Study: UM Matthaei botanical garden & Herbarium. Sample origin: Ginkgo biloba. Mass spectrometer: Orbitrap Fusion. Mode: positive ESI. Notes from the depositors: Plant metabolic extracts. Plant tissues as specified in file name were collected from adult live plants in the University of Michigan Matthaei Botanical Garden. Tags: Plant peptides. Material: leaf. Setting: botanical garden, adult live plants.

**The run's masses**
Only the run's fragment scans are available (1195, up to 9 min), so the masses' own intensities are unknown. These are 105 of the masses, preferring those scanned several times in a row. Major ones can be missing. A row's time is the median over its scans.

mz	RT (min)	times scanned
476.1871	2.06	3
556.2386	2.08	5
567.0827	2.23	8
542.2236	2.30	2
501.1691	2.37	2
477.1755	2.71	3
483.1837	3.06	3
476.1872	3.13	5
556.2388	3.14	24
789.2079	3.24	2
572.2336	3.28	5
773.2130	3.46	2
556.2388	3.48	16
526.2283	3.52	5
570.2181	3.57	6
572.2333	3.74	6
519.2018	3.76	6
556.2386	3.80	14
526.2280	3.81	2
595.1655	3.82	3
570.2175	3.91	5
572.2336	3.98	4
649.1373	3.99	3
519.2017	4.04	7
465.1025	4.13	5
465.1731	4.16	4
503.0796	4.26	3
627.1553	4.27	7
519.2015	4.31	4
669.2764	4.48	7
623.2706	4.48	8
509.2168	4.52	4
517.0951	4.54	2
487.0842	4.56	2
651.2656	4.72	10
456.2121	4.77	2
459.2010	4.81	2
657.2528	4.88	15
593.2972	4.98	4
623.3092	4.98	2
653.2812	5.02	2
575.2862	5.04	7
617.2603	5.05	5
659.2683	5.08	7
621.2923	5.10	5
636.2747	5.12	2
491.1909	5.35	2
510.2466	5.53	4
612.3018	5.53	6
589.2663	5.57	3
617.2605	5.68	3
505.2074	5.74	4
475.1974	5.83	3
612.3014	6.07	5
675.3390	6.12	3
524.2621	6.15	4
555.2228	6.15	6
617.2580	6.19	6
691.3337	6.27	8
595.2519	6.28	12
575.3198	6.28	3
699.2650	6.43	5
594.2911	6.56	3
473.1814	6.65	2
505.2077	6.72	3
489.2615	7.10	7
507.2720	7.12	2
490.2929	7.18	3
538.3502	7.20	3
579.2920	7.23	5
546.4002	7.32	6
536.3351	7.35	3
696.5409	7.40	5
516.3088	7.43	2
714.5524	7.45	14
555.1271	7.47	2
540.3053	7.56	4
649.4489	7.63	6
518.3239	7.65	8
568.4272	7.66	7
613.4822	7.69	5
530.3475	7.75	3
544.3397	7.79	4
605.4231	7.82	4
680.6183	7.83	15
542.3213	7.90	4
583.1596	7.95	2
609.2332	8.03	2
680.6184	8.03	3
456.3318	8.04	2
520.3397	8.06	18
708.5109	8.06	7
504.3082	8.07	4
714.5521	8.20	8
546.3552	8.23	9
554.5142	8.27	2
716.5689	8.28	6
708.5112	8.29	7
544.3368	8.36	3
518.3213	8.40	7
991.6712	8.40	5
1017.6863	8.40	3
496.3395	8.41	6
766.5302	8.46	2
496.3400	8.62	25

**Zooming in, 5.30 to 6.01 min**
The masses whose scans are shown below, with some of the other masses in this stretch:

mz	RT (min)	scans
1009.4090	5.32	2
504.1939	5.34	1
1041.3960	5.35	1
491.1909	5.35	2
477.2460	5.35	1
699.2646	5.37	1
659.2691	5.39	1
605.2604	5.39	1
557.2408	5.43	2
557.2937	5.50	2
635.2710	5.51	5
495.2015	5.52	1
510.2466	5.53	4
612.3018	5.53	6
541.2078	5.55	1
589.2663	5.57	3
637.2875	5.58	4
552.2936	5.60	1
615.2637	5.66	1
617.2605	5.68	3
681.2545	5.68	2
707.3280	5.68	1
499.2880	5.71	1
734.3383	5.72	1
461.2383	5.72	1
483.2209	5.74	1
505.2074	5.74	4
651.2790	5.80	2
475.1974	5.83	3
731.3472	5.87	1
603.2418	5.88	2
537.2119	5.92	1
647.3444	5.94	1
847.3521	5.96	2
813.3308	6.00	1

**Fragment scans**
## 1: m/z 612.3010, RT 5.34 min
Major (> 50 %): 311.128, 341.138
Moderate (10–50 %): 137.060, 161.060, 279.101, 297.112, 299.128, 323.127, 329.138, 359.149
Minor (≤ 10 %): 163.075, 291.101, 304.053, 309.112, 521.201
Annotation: C30H46NO12+; most likely C30H42O12 as [M+NH4]+. No structure assigned.
Fragment ions:
  137.060 C8H9O2+
  161.060 C10H9O2+
  163.075 C10H11O2+
  279.101 C18H15O3+
  297.112 C18H17O4+
  299.128 C18H19O4+
  311.128 C19H19O4+
  323.127 C20H19O4+
  329.138 C19H21O5+
  359.149 C20H23O6+

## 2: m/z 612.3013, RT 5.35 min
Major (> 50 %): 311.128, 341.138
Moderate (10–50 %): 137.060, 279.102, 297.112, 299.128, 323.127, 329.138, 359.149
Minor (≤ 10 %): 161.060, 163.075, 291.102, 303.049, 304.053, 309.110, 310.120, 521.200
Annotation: C30H46NO12+; most likely C30H42O12 as [M+NH4]+. No structure assigned.
Fragment ions:
  137.060 C8H9O2+
  161.060 C10H9O2+
  163.075 C10H11O2+
  279.102 C18H15O3+
  291.102 C19H15O3+
  297.112 C18H17O4+
  299.128 C18H19O4+
  311.128 C19H19O4+
  359.149 C20H23O6+

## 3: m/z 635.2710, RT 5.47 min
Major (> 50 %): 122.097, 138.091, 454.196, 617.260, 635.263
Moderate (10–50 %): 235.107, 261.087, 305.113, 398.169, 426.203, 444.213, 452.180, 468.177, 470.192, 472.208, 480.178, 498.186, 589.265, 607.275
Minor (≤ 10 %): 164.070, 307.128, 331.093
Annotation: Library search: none. Tentative formulas, best first: C33H39N4O9+ 0.44. Mass differences fit CH2O2 to 589.265. Fragments with one fitting formula: 138.091 C8H12NO+, 122.097 C8H12N+.

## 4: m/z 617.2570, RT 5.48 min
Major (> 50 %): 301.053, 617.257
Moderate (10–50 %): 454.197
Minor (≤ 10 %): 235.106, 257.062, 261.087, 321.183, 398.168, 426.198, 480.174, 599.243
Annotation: Best ion formula, uncertain: C32H41O12+. This scan alone may not settle the call.

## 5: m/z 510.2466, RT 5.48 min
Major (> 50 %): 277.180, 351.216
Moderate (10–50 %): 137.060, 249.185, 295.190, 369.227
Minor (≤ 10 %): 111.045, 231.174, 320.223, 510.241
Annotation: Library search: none. Tentative formulas, best first: C27H37NNaO7+ 0.09.

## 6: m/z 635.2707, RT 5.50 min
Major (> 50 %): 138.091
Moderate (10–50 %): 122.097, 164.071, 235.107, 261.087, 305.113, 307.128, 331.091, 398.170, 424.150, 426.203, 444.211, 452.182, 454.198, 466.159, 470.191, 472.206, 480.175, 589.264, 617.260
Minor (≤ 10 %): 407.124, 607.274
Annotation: C33H39N4O9+; most likely C33H38N4O9 as [M+H]+. No structure assigned.
Fragment ions:
  122.097 C8H12N+
  138.091 C8H12NO+
  164.071 C9H10NO2+
  235.107 C12H15N2O3+
  261.087 C13H13N2O4+
  305.113 C15H17N2O5+
  307.128 C15H19N2O5+
  407.124 C22H19N2O6+
  424.150 C22H22N3O6+
  426.203 C23H28N3O5+
  444.211 C20H32N2O9+•
  452.182 C24H26N3O6+ loss of C9H13NO3
  454.198 C24H28N3O6+ loss of C9H11NO3
  617.260 C33H37N4O8+ loss of H2O

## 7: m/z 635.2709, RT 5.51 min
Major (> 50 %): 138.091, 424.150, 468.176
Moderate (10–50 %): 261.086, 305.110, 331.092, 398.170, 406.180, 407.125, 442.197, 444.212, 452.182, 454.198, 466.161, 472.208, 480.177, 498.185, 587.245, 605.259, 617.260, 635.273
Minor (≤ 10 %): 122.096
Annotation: Best ion formula, uncertain: C33H39N4O9+. This scan alone may not settle the call.
Fragment ions:
  122.096 C8H12N+
  138.091 C8H12NO+
  305.110 C10H17N4O7+
  331.092 C16H15N2O6+
  398.170 C18H26N2O8+•
  406.180 C28H24NO2+
  407.125 C22H19N2O6+
  424.150 C22H22N3O6+
  442.197 C23H28N3O6+ loss of C10H11NO3
  444.212 C20H32N2O9+•
  452.182 C24H26N3O6+ loss of C9H13NO3
  454.198 C24H28N3O6+ loss of C9H11NO3
  466.161 C24H24N3O7+ loss of C9H15NO2
  468.176 C24H26N3O7+ loss of C9H13NO2
  472.208 C24H30N3O7+ loss of C9H9NO2
  480.177 C25H26N3O7+ loss of C8H13NO2
  617.260 C33H37N4O8+ loss of H2O
  635.273 C33H39N4O9+ precursor

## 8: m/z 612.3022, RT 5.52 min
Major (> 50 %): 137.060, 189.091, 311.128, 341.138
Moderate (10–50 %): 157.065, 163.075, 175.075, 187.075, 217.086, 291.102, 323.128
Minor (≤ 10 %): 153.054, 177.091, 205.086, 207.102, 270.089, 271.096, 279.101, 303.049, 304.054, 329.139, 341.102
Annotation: C30H46NO12+; most likely C30H42O12 as [M+NH4]+. No structure assigned.
Possible structures for C30H42O12 [M+NH4]+ (probability):
  CCCCOC(c1ccc(O)c(OC)c1)C1COC(c2ccc(O)c(OC)c2)C1COC1OC(CO)C(O)C(O)C1O 0.34
  CCCCOC(c1ccc(O)c(OC)c1)C1COC(c2ccc(OC3OC(CO)C(O)C(O)C3O)c(OC)c2)C1CO (in silico) 0.05
  not listed 0.61
Fragment ions:
  137.060 C8H9O2+
  153.054 C8H9O3+
  157.065 C11H9O+
  175.075 C11H11O2+
  177.091 C11H13O2+
  187.075 C12H11O2+
  189.091 C12H13O2+
  205.086 C12H13O3+
  207.102 C12H15O3+
  217.086 C13H13O3+
  271.096 C16H15O4+
  291.102 C19H15O3+
  311.128 C19H19O4+
  323.128 C20H19O4+
  329.139 C19H21O5+

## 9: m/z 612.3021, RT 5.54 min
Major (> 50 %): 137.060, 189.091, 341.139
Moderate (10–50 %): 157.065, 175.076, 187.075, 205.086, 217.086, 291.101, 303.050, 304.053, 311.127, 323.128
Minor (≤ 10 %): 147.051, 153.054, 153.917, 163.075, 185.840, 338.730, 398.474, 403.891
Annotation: C30H46NO12+; most likely C30H42O12 as [M+NH4]+. No structure assigned.
Possible structures for C30H42O12 [M+NH4]+ (probability):
  CCCCOC(c1ccc(O)c(OC)c1)C1COC(c2ccc(O)c(OC)c2)C1COC1OC(CO)C(O)C(O)C1O 0.34
  CCCCOC(c1ccc(O)c(OC)c1)C1COC(c2ccc(OC3OC(CO)C(O)C(O)C3O)c(OC)c2)C1CO (in silico) 0.05
  not listed 0.61
Fragment ions:
  137.060 C8H9O2+
  153.054 C8H9O3+
  157.065 C11H9O+
  163.075 C10H11O2+
  175.076 C11H11O2+
  187.075 C12H11O2+
  189.091 C12H13O2+
  205.086 C12H13O3+
  217.086 C13H13O3+
  291.101 C19H15O3+
  303.050 C15H11O7+
  323.128 C20H19O4+

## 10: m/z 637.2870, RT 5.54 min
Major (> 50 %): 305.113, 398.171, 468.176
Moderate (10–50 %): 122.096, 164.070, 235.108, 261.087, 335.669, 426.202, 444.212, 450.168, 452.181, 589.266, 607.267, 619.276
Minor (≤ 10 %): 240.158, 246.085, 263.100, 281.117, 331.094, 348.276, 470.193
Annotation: Best ion formula, uncertain: C33H41N4O9+. Another ion of the same compound would help confirm this.
Fragment ions:
  122.096 C8H12N+
  164.070 C9H10NO2+
  235.108 C12H15N2O3+
  261.087 C13H13N2O4+
  281.117 C18H17O3+
  398.171 C21H24N3O5+
  426.202 C23H28N3O5+
  444.212 C20H32N2O9+•
  452.181 C24H26N3O6+ loss of C9H15NO3
  468.176 C24H26N3O7+ loss of C9H15NO2
  470.193 C24H28N3O7+ loss of C9H13NO2
  589.266 C32H37N4O7+ loss of CH4O2
  619.276 C33H39N4O8+ loss of H2O

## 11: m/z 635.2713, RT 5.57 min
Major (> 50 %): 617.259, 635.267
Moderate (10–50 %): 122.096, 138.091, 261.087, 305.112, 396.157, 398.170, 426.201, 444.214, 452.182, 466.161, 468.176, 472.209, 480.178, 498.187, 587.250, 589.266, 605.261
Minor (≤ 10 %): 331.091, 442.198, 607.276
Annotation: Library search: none. No confident formula. Mass differences fit CO to 607.276, CH2O to 605.261, CH2O2 to 589.266. Fragments with one fitting formula: 138.091 C8H12NO+, 122.096 C8H12N+.

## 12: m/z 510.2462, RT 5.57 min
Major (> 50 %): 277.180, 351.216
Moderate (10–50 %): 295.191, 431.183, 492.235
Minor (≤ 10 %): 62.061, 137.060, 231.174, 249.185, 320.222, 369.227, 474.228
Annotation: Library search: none. Tentative formulas, best first: C27H37NNaO7+ 0.88. If right, neutral C27H37NO7, [M+Na]+. Under C27H37NNaO7+: fragment formulas: 492.235 C27H35NNaO6+, 351.216 C20H31O5+, 320.222 C19H30NO3+, 295.191 C17H27O4+, 277.180 C17H25O3+, 249.185 C16H25O2+, 137.060 C8H9O2+.

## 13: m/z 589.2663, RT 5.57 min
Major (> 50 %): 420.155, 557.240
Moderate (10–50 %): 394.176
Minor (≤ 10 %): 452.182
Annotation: C32H37N4O7+; most likely C32H36N4O7 as [M+H]+. No structure assigned. This scan alone may not settle the call.
Fragment ions:
  394.176 C22H24N3O4+ loss of C10H13NO3
  420.155 C23H22N3O5+ loss of C9H15NO2
  452.182 C24H26N3O6+ loss of C8H11NO
  557.240 C31H33N4O6+ loss of CH4O

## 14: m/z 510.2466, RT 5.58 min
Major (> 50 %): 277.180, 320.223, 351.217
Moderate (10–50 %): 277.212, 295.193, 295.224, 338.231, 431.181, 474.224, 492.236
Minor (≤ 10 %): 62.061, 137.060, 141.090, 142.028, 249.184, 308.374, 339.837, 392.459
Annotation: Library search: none. No confident formula. Mass differences fit H2O to 492.236. Fragments with one fitting formula: 137.060 C8H9O2+.

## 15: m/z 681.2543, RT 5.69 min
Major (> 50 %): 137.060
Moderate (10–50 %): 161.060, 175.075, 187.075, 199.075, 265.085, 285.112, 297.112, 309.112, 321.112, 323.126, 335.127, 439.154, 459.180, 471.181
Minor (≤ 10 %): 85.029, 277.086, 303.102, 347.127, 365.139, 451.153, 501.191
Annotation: The ion is C36H41O13+.
Fragment ions:
  85.029 C4H5O2+
  137.060 C8H9O2+
  161.060 C10H9O2+
  175.075 C11H11O2+
  187.075 C12H11O2+
  199.075 C13H11O2+
  277.086 C18H13O3+
  285.112 C17H17O4+
  297.112 C18H17O4+
  303.102 C20H15O3+
  309.112 C19H17O4+
  321.112 C20H17O4+
  335.127 C21H19O4+
  365.139 C22H21O5+
  439.154 C28H23O5+
  459.180 C28H27O6+
  471.181 C29H27O6+
  501.191 C30H29O7+ loss of C6H12O6

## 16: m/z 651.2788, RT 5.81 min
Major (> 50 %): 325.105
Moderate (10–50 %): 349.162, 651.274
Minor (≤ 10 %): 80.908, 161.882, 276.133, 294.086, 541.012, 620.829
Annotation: Best ion formula, uncertain: C31H46NaO13+. The selected precursor is its M+2 isotope peak.

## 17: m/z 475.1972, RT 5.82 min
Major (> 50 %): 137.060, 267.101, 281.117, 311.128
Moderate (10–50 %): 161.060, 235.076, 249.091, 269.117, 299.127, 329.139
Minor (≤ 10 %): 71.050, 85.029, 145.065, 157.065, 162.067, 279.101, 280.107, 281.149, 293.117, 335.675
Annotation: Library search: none. Tentative formulas, best first: C26H27N4O5+ 0.24; C25H31O9+ 0.16. Mass differences fit C6H10O4 to 329.139. Fragments with one fitting formula: 85.029 C4H5O2+.

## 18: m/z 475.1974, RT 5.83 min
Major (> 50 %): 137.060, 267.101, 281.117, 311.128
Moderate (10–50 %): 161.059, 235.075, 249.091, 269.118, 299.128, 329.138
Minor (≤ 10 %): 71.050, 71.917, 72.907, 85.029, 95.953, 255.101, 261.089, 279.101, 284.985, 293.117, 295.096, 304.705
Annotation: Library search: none. Tentative formulas, best first: C26H27N4O5+ 0.31. Fragments with one fitting formula: 85.029 C4H5O2+.

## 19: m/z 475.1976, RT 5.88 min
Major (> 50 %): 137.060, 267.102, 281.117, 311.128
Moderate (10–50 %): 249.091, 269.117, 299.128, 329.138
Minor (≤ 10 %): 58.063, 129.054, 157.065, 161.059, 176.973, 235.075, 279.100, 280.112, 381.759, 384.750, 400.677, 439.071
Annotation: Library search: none. Tentative formulas, best first: C26H27N4O5+ 0.23. Fragments with one fitting formula: 129.054 C6H9O3+.

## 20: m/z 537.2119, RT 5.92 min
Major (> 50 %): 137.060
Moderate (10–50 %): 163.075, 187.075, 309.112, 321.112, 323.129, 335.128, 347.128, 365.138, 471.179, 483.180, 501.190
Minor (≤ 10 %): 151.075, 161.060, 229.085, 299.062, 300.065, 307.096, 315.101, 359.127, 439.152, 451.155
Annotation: Best ion formula, uncertain: C30H33O9+.
Fragment ions:
  137.060 C8H9O2+
  151.075 C9H11O2+
  161.060 C10H9O2+
  163.075 C10H11O2+
  187.075 C12H11O2+
  229.085 C14H13O3+
  307.096 C19H15O4+
  309.112 C19H17O4+
  321.112 C20H17O4+
  323.129 C20H19O4+
  335.128 C21H19O4+
  347.128 C22H19O4+ loss of C8H14O5
  359.127 C23H19O4+ loss of C7H14O5
  365.138 C22H21O5+ loss of C8H12O4
  451.155 C29H23O5+
  483.180 C30H27O6+ loss of 3 H2O
  501.190 C30H29O7+ loss of 2 H2O

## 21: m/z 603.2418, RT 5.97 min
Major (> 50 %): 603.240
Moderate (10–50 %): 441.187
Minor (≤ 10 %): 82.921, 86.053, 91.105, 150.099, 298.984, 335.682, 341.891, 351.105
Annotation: Best ion formula, uncertain: C29H40NaO12+. This scan alone may not settle the call.

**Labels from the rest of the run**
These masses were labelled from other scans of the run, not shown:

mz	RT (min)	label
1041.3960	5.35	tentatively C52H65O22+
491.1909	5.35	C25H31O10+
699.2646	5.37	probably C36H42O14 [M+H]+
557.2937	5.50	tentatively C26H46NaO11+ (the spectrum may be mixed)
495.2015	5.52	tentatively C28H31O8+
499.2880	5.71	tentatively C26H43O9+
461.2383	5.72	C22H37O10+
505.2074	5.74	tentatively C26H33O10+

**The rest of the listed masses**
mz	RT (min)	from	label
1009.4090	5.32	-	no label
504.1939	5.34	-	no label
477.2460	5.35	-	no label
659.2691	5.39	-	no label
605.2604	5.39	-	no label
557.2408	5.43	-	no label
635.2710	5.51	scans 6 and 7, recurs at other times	probably C33H38N4O9 [M+H]+ (perhaps background, or a peak's tail)
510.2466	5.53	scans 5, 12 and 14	no label
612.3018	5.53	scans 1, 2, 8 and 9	probably C30H42O12 [M+NH4]+
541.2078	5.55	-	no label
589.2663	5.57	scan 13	probably C32H36N4O7 [M+H]+
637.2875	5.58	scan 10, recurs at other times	tentatively C33H41N4O9+ (perhaps background, or a peak's tail)
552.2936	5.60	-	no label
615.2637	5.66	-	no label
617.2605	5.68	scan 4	tentatively C32H41O12+
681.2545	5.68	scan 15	C36H41O13+
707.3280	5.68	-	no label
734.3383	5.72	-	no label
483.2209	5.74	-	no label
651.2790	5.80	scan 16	perhaps an isotope peak of C31H46NaO13+
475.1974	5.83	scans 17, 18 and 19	no label
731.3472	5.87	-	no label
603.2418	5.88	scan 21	tentatively C29H40NaO12+
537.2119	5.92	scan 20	tentatively C30H33O9+
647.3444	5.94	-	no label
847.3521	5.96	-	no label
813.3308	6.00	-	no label